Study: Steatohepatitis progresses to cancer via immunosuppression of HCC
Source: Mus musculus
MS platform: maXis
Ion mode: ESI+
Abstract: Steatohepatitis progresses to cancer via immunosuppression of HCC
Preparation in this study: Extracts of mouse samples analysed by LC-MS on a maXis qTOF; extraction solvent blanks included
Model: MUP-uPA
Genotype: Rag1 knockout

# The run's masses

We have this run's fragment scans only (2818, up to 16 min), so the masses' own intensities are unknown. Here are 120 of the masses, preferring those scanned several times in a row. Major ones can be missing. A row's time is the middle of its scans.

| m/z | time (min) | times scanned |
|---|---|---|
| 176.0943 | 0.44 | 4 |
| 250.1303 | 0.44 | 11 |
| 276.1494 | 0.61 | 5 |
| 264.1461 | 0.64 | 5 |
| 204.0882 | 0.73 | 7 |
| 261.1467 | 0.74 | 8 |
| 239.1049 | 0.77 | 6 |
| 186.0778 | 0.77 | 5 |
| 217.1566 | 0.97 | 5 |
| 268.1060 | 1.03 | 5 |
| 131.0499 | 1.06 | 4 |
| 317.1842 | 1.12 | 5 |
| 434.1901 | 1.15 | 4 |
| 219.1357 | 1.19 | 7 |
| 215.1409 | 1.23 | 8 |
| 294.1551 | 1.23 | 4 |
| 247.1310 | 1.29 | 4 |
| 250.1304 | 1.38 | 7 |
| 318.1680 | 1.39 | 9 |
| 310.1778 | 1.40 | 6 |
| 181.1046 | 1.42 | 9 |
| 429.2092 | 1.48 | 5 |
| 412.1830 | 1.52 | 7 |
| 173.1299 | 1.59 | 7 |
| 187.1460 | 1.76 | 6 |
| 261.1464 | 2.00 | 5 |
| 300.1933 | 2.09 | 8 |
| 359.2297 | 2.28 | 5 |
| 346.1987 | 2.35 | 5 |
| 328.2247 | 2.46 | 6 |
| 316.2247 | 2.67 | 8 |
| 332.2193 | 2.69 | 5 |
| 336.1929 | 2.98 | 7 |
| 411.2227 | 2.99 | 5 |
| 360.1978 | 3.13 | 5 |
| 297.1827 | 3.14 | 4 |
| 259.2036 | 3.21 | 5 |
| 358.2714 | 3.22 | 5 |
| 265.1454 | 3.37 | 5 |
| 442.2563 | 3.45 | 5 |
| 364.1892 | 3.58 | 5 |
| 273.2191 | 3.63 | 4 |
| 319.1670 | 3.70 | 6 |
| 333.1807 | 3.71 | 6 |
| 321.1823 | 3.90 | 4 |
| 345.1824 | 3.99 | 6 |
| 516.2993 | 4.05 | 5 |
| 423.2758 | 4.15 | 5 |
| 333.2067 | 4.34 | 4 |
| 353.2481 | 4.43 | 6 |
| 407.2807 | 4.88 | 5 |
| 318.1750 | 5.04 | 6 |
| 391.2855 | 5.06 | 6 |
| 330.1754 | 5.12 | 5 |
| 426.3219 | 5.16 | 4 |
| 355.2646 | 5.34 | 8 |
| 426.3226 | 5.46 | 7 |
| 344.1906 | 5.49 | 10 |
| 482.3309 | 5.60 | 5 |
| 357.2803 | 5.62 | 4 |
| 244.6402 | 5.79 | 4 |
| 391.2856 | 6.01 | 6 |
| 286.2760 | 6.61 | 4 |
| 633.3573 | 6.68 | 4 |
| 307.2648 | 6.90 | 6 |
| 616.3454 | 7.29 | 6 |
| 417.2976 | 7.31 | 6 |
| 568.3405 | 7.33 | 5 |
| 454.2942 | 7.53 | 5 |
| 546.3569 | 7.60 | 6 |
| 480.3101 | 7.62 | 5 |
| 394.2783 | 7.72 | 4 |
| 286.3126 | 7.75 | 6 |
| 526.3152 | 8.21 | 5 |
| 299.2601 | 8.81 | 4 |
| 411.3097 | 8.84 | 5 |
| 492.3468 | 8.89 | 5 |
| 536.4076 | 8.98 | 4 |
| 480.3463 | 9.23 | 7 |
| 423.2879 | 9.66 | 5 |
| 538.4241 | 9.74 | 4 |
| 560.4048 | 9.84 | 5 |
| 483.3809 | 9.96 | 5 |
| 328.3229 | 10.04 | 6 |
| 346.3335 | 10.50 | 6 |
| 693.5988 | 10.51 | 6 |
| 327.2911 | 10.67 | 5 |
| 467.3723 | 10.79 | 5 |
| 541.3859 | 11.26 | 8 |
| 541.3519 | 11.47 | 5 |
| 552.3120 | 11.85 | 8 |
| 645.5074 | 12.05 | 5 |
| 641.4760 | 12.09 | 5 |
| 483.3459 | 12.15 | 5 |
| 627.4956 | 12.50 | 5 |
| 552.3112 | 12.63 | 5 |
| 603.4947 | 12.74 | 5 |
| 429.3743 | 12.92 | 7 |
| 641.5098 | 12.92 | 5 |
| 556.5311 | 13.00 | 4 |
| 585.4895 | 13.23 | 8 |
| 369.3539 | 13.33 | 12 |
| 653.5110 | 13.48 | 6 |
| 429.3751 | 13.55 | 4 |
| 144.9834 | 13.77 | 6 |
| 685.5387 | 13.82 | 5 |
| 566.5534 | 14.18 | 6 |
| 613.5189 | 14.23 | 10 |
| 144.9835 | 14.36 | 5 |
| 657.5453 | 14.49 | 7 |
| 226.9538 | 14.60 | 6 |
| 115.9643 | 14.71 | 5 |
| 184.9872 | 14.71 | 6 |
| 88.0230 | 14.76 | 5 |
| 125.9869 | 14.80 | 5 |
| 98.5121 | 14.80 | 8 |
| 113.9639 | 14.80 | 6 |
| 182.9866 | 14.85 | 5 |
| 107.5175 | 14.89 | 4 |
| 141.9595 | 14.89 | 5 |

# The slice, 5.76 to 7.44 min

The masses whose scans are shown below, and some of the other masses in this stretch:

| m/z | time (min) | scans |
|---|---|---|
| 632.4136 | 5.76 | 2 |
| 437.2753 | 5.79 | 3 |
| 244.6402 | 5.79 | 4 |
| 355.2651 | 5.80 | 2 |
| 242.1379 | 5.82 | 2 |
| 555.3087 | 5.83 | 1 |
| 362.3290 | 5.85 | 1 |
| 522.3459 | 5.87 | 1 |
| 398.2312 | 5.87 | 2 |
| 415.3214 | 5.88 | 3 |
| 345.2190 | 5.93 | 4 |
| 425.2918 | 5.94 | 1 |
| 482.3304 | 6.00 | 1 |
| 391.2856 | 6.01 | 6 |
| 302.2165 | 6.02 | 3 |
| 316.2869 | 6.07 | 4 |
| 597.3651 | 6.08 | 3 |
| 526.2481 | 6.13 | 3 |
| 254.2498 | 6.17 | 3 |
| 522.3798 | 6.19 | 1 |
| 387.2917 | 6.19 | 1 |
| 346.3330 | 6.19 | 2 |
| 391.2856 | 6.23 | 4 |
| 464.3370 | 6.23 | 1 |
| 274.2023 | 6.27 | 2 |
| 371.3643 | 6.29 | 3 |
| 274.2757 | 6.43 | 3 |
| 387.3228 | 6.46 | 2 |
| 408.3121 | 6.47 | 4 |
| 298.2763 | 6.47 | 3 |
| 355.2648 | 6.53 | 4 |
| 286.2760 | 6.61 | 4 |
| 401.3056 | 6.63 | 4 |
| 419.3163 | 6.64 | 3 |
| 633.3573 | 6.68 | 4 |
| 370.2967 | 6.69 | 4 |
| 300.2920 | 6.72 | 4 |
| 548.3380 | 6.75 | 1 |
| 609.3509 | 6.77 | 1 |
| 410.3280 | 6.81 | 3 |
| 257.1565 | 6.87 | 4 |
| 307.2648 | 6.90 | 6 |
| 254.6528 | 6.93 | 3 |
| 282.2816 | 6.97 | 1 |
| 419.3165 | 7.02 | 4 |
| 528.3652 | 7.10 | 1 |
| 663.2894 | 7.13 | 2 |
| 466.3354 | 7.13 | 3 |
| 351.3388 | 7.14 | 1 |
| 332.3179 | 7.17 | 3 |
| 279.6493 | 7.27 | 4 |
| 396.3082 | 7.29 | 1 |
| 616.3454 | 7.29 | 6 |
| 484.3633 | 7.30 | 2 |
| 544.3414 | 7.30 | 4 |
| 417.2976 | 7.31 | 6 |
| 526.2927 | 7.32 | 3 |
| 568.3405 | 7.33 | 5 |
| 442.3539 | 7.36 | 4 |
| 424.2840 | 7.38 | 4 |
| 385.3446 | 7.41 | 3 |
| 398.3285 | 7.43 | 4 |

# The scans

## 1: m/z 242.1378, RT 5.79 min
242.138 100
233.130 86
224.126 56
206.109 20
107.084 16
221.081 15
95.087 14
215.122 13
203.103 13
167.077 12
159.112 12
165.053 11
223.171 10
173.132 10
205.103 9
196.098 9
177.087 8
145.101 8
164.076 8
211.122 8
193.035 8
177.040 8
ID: Neutral losses: H2O to 224.126. Small ions: 95.087 C7H11+.

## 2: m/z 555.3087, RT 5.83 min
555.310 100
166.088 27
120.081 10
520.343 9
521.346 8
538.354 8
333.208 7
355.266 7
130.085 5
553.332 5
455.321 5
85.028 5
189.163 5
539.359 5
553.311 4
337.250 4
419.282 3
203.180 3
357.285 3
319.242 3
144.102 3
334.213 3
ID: Unknown.

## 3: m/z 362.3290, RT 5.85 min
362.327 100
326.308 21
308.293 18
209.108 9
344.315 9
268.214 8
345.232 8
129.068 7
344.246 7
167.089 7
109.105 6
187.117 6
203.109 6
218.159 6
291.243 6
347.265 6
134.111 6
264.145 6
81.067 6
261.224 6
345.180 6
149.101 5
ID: Ion formula probably C20H44NO4+.

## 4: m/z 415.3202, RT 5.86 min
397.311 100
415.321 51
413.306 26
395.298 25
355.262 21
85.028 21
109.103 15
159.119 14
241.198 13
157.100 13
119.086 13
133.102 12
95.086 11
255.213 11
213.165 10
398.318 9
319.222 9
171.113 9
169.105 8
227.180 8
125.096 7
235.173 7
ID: Composition C27H43O3+; not identified further. A better scan would help confirm this. Estimated probability 0.93.
Peak assignments:
415.321 precursor
397.311 C27H41O2+
355.262 C24H35O2+
255.213 C19H27+
241.198 C18H25+
235.173 C15H23O2+
227.180 C17H23+
213.165 C16H21+
159.119 C12H15+
133.102 C10H13+
125.096 C8H13O+
119.086 C9H11+
109.103 C8H13+
95.086 C7H11+
85.028 C4H5O2+

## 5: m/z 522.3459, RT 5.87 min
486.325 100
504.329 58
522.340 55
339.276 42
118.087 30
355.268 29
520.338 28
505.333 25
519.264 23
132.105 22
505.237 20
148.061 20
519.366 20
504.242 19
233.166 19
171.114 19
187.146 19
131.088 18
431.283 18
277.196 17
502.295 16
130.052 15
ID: Ion formula probably C29H48NO7+. A better scan would help confirm this.

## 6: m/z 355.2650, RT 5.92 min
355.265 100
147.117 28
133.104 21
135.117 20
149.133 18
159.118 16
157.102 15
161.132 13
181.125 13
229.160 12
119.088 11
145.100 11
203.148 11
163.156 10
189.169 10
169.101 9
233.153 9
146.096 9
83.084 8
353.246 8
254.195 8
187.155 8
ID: Ion formula probably C24H35O2+. Estimated probability 0.57.
Peak assignments:
355.265 precursor
233.153 C15H21O2+
229.160 C16H21O+
181.125 C11H17O2+
169.101 C13H13+
161.132 C12H17+
159.118 C12H15+
157.102 C12H13+
149.133 C11H17+
147.117 C11H15+
135.117 C10H15+
133.104 C10H13+

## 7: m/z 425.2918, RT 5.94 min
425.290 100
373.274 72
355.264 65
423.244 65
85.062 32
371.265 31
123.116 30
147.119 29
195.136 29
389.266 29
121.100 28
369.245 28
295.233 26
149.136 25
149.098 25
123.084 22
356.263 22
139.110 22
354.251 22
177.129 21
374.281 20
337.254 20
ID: Ion formula probably C24H41O6+.

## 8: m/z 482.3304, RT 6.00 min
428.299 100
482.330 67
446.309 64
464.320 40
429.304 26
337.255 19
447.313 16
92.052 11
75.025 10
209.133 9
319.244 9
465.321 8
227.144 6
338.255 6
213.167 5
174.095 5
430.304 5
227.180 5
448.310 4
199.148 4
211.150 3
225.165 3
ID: Composition C27H48NO4S+; not identified further. Estimated probability 1.00. Class: Steroids and steroid derivatives.
Peak assignments:
482.330 precursor
464.320 C27H46NO3S+
446.309 C27H44NO2S+
428.299 C27H42NOS+
338.255 C20H36NOS+
227.180 C17H23+
227.144 C16H19O+
213.167 C13H25S+
209.133 C16H17+
174.095 C8H16NOS+
92.052 C3H10NS+

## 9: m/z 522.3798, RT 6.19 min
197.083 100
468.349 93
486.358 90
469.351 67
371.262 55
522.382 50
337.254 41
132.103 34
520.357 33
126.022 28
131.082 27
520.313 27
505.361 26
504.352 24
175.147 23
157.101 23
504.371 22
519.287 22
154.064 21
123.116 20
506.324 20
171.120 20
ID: Composition C30H52NO6+; not identified further. Estimated probability 0.92.
Peak assignments:
522.382 precursor
504.371 C30H50NO5+
486.358 C30H48NO4+
469.351 C27H49O6+
468.349 C30H46NO3+
197.083 C10H13O4+
175.147 C13H19+
157.101 C12H13+
154.064 C11H8N+
132.103 C6H14NO2+
123.116 C9H15+
Chance of each structure for C30H51NO6 [M+H]+:
CC(CCC(=O)NCCCCCC(=O)O)C1CCC2C3C(O)CC4CC(O)CCC4(C)C3CC(O)C12C 0.20
CCOC(=O)CCCNC(=O)CCC(C)C1CCC2C3C(O)CC4CC(O)CCC4(C)C3CC(O)C12C 0.09
COC(=O)C(NC(=O)CCC(C)C1CCC2C3C(O)CC4CC(O)CCC4(C)C3CC(O)C12C)C(C)C 0.05
something else 0.66

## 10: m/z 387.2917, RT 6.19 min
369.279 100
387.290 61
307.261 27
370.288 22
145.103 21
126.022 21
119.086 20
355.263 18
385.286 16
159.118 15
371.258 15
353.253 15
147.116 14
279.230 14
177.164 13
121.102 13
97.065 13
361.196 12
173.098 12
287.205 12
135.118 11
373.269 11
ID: Ion formula probably C25H39O3+. Estimated probability 0.80.
Peak assignments:
371.258 C24H35O3+
369.279 C25H37O2+
355.263 C24H35O2+
353.253 C24H33O2+
307.261 C20H35O2+
177.164 C13H21+
173.098 C12H13O+
159.118 C12H15+
147.116 C11H15+
145.103 C11H13+
135.118 C10H15+
121.102 C9H13+
119.086 C9H11+
97.065 C6H9O+

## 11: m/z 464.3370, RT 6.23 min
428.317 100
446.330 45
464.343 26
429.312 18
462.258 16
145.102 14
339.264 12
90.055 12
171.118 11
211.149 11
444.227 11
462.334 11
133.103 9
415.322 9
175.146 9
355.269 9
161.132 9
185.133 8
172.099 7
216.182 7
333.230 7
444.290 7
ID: Composition C27H46NO5+; not identified further. Estimated probability 0.96.
Peak assignments:
464.343 precursor
446.330 C27H44NO4+
428.317 C27H42NO3+
211.149 C16H19+
185.133 C14H17+
172.099 C8H14NO3+
171.118 C13H15+
161.132 C12H17+
145.102 C11H13+
133.103 C10H13+
90.055 C3H8NO2+
Chance of each structure for C27H45NO5 [M+H]+:
Sarcoursodeoxycholic acid, CC(CCC(=O)N(C)CC(=O)O)C1CCC2C3C(O)CC4CC(O)CCC4(C)C3CCC12C 0.11
CNCC(=O)C1CC(O)CC2CC(O)C3C4CCC(C(C)CCC(=O)O)C4(C)CCC3C21C 0.07
CC(CCC(=O)N(C)CC(=O)O)C1CCC2C3CC(O)C4CC(O)CCC4(C)C3CCC12C (in silico) 0.04
COC(=O)CNC(=O)CCC(C)C1CCC2C3C(O)CC4CC(O)CCC4(C)C3CCC12C 0.03
something else 0.75

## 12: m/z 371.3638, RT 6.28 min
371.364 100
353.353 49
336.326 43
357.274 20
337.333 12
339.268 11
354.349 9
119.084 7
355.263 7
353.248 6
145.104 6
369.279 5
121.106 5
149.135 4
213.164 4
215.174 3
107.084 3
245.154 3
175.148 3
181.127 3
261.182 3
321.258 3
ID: Neutral losses: H2O to 353.353, H2O + NH3 to 336.326. Small ions: 149.135 C11H17+.

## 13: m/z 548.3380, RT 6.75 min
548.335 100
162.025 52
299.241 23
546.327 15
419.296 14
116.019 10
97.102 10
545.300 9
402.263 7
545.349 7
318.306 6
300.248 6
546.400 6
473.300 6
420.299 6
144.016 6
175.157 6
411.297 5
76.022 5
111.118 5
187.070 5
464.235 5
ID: Neutral losses: C5H7NO3 to 419.296. Small ions: 111.118 C8H15+, 97.102 C7H13+.

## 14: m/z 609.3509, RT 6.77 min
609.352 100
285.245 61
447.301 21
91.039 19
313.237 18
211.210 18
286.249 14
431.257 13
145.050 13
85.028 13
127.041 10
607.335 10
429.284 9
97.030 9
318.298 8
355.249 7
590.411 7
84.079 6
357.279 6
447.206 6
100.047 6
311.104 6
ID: Neutral losses: C6H10O5 to 447.301, C6H12O6 to 429.284, C12H20O10 to 285.245. Small ions: 91.039 C3H7O3+, 84.079 C5H10N+.

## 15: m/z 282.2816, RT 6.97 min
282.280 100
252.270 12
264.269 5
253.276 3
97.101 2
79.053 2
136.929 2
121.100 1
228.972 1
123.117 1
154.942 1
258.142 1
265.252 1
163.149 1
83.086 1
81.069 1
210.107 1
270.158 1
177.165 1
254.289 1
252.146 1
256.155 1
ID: Composition C18H36NO+; not identified further. Estimated probability 0.99.
Peak assignments:
282.280 precursor
265.252 C18H33O+
264.269 C18H34N+
252.270 C17H34N+
123.117 C9H15+
97.101 C7H13+
83.086 C6H11+
81.069 C6H9+
79.053 C6H7+

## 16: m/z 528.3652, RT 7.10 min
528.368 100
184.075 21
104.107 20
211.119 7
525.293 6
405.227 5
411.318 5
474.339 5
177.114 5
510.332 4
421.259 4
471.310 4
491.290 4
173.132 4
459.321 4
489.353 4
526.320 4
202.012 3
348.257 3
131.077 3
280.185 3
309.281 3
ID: Small ions: 104.107 C5H14NO+.

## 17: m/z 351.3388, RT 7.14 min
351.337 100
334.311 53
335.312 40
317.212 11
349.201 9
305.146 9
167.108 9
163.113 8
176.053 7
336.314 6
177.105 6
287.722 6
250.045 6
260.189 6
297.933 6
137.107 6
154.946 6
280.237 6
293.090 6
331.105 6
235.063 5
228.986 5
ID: A weak lead: FA 18:2 amide of putrescine, C22H42N2O, [M+H]+.

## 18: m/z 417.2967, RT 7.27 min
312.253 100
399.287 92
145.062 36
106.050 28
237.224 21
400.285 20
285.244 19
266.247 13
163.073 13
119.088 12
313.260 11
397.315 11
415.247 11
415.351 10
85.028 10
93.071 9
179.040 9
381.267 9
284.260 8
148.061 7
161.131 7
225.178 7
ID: Ion C21H41N2O6+, likely [M+H]+ of C21H40N2O6; structure open. Estimated probability 0.91. Class: Carboxylic acids and derivatives.
Peak assignments:
399.287 C21H39N2O5+
312.253 C18H34NO3+
285.244 C17H33O3+
284.260 C17H34NO2+
266.247 C17H32NO+
237.224 C16H29O+
163.073 C5H11N2O4+
148.061 C5H10NO4+
145.062 C5H9N2O3+
106.050 C3H8NO3+
93.071 C7H9+
85.028 C4H5O2+
Chance of each structure for C21H40N2O6 [M+H]+:
CCCCCCCCCCCCCC(O)CC(=O)NCC(=O)NC(CO)C(=O)O (in silico) 0.20
CC(C)CCCCCCCCCCC(O)CC(=O)NCC(=O)NC(CO)C(=O)O (in silico) 0.04
something else 0.76

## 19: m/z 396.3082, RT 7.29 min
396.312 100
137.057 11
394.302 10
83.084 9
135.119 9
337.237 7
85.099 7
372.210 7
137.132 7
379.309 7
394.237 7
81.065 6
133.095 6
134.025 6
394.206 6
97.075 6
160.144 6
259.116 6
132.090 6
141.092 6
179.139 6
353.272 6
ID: Ion formula probably C23H42NO4+. A better scan would help confirm this.

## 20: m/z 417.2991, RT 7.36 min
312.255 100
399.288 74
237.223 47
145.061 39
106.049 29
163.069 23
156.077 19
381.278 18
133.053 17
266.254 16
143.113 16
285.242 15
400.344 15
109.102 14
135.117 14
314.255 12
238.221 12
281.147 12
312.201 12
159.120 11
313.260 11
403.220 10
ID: Ion C21H41N2O6+, likely [M+H]+ of C21H40N2O6; structure open. A better scan would help confirm this. Estimated probability 0.89.
Peak assignments:
399.288 C21H39N2O5+
381.278 C21H37N2O4+
312.255 C18H34NO3+
285.242 C17H33O3+
237.223 C16H29O+
145.061 C5H9N2O3+
135.117 C10H15+
109.102 C8H13+
Chance of each structure for C21H40N2O6 [M+H]+:
CCCCCCCCCCCCCC(O)CC(=O)NCC(=O)NC(CO)C(=O)O (in silico) 0.16
CC(C)CCCCCCCCCCC(O)CC(=O)NCC(=O)NC(CO)C(=O)O (in silico) 0.03
something else 0.81

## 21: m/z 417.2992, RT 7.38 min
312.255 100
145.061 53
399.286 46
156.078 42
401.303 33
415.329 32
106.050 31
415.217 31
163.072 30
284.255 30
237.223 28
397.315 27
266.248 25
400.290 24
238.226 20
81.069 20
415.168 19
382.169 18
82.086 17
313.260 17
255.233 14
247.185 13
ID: Ion C21H41N2O6+, likely [M+H]+ of C21H40N2O6; structure open. Estimated probability 0.89. Class: Carboxylic acids and derivatives. A better scan would help confirm this.
Peak assignments:
399.286 C21H39N2O5+
312.255 C18H34NO3+
266.248 C17H32NO+
255.233 C16H31O2+
237.223 C16H29O+
163.072 C5H11N2O4+
145.061 C5H9N2O3+
106.050 C3H8NO3+
81.069 C6H9+
Chance of each structure for C21H40N2O6 [M+H]+:
CCCCCCCCCCCCCC(O)CC(=O)NCC(=O)NC(CO)C(=O)O (in silico) 0.16
CC(C)CCCCCCCCCCC(O)CC(=O)NCC(=O)NC(CO)C(=O)O (in silico) 0.03
something else 0.81

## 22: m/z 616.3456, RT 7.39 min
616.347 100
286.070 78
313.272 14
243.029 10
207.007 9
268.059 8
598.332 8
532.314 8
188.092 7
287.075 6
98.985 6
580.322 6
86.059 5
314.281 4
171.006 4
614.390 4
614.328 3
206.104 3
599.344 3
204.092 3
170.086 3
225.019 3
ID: Ion C27H55NO12P+, likely [M+H]+ of C27H54NO12P; structure open. Estimated probability 0.75.
Peak assignments:
616.347 precursor
598.332 C27H53NO11P+
580.322 C27H51NO10P+
313.272 C19H37O3+
188.092 C8H14NO4+
171.006 C3H8O6P+
98.985 H4O4P+
86.059 C4H8NO+

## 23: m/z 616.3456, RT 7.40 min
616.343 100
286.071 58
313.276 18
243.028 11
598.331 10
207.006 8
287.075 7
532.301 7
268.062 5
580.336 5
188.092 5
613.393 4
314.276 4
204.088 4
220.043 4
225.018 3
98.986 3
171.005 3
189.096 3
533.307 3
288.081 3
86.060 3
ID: Ion C27H55NO12P+, likely [M+H]+ of C27H54NO12P; structure open. A better scan would help confirm this. Estimated probability 0.74.
Peak assignments:
616.343 precursor
532.301 C26H47NO8P+
313.276 C19H37O3+
204.088 C8H14NO5+
188.092 C8H14NO4+
171.005 C3H8O6P+
98.986 H4O4P+
86.060 C4H8NO+

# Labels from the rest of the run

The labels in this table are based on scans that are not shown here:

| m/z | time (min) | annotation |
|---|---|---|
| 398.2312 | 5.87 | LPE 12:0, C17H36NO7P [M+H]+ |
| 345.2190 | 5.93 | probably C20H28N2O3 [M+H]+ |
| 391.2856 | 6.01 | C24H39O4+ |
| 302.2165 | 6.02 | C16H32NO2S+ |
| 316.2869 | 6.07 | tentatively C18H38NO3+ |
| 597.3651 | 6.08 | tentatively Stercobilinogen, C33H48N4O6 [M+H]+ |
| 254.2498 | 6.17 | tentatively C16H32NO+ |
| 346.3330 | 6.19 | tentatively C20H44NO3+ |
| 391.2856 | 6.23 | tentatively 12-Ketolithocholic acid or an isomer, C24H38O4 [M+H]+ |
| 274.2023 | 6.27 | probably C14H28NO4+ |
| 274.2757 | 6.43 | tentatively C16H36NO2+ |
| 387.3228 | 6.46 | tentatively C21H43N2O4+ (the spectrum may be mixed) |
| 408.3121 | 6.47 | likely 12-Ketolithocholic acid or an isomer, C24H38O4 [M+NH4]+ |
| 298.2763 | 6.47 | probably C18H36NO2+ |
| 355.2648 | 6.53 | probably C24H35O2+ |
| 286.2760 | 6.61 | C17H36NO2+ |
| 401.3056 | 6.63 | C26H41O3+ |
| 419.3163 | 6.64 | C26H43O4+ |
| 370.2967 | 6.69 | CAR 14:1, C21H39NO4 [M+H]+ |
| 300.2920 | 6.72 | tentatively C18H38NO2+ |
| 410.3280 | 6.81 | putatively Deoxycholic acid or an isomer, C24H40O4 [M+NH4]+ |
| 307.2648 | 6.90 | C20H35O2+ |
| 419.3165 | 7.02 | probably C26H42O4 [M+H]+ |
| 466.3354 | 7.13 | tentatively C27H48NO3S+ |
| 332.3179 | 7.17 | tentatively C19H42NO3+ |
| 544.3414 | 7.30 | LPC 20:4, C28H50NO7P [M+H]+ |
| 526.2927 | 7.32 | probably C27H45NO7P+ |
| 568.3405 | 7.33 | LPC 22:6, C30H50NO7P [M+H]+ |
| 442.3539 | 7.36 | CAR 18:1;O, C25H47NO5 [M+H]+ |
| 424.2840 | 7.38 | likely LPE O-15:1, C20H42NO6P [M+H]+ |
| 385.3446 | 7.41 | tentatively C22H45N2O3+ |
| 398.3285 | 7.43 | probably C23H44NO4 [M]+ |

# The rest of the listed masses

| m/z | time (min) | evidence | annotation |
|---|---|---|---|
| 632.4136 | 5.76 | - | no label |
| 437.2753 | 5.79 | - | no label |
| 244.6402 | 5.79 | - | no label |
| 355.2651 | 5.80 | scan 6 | tentatively C24H35O2+ |
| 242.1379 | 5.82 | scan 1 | no label |
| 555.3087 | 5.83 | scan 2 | no label |
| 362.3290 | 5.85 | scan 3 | tentatively C20H44NO4+ |
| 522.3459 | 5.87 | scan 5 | tentatively C29H48NO7+ |
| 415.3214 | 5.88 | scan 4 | probably C27H43O3+ |
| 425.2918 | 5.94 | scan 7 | tentatively C24H41O6+ |
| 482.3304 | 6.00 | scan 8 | C27H48NO4S+ |
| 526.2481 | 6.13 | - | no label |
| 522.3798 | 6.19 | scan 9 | C30H52NO6+ |
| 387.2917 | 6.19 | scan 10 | tentatively C25H39O3+ |
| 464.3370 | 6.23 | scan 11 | C27H46NO5+ |
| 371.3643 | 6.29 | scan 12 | no label |
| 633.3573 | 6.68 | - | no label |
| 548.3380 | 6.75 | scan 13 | no label |
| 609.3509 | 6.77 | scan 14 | no label |
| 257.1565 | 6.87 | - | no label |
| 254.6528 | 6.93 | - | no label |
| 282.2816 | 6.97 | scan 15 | C18H36NO+ |
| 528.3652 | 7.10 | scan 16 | no label |
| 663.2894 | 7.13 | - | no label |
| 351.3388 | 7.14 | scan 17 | tentatively FA 18:2 amide of putrescine, C22H42N2O [M+H]+ |
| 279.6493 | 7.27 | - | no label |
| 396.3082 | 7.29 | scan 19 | tentatively C23H42NO4+ |
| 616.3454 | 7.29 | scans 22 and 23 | probably C27H54NO12P [M+H]+ |
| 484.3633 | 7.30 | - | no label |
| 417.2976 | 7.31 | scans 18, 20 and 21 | probably C21H40N2O6 [M+H]+ |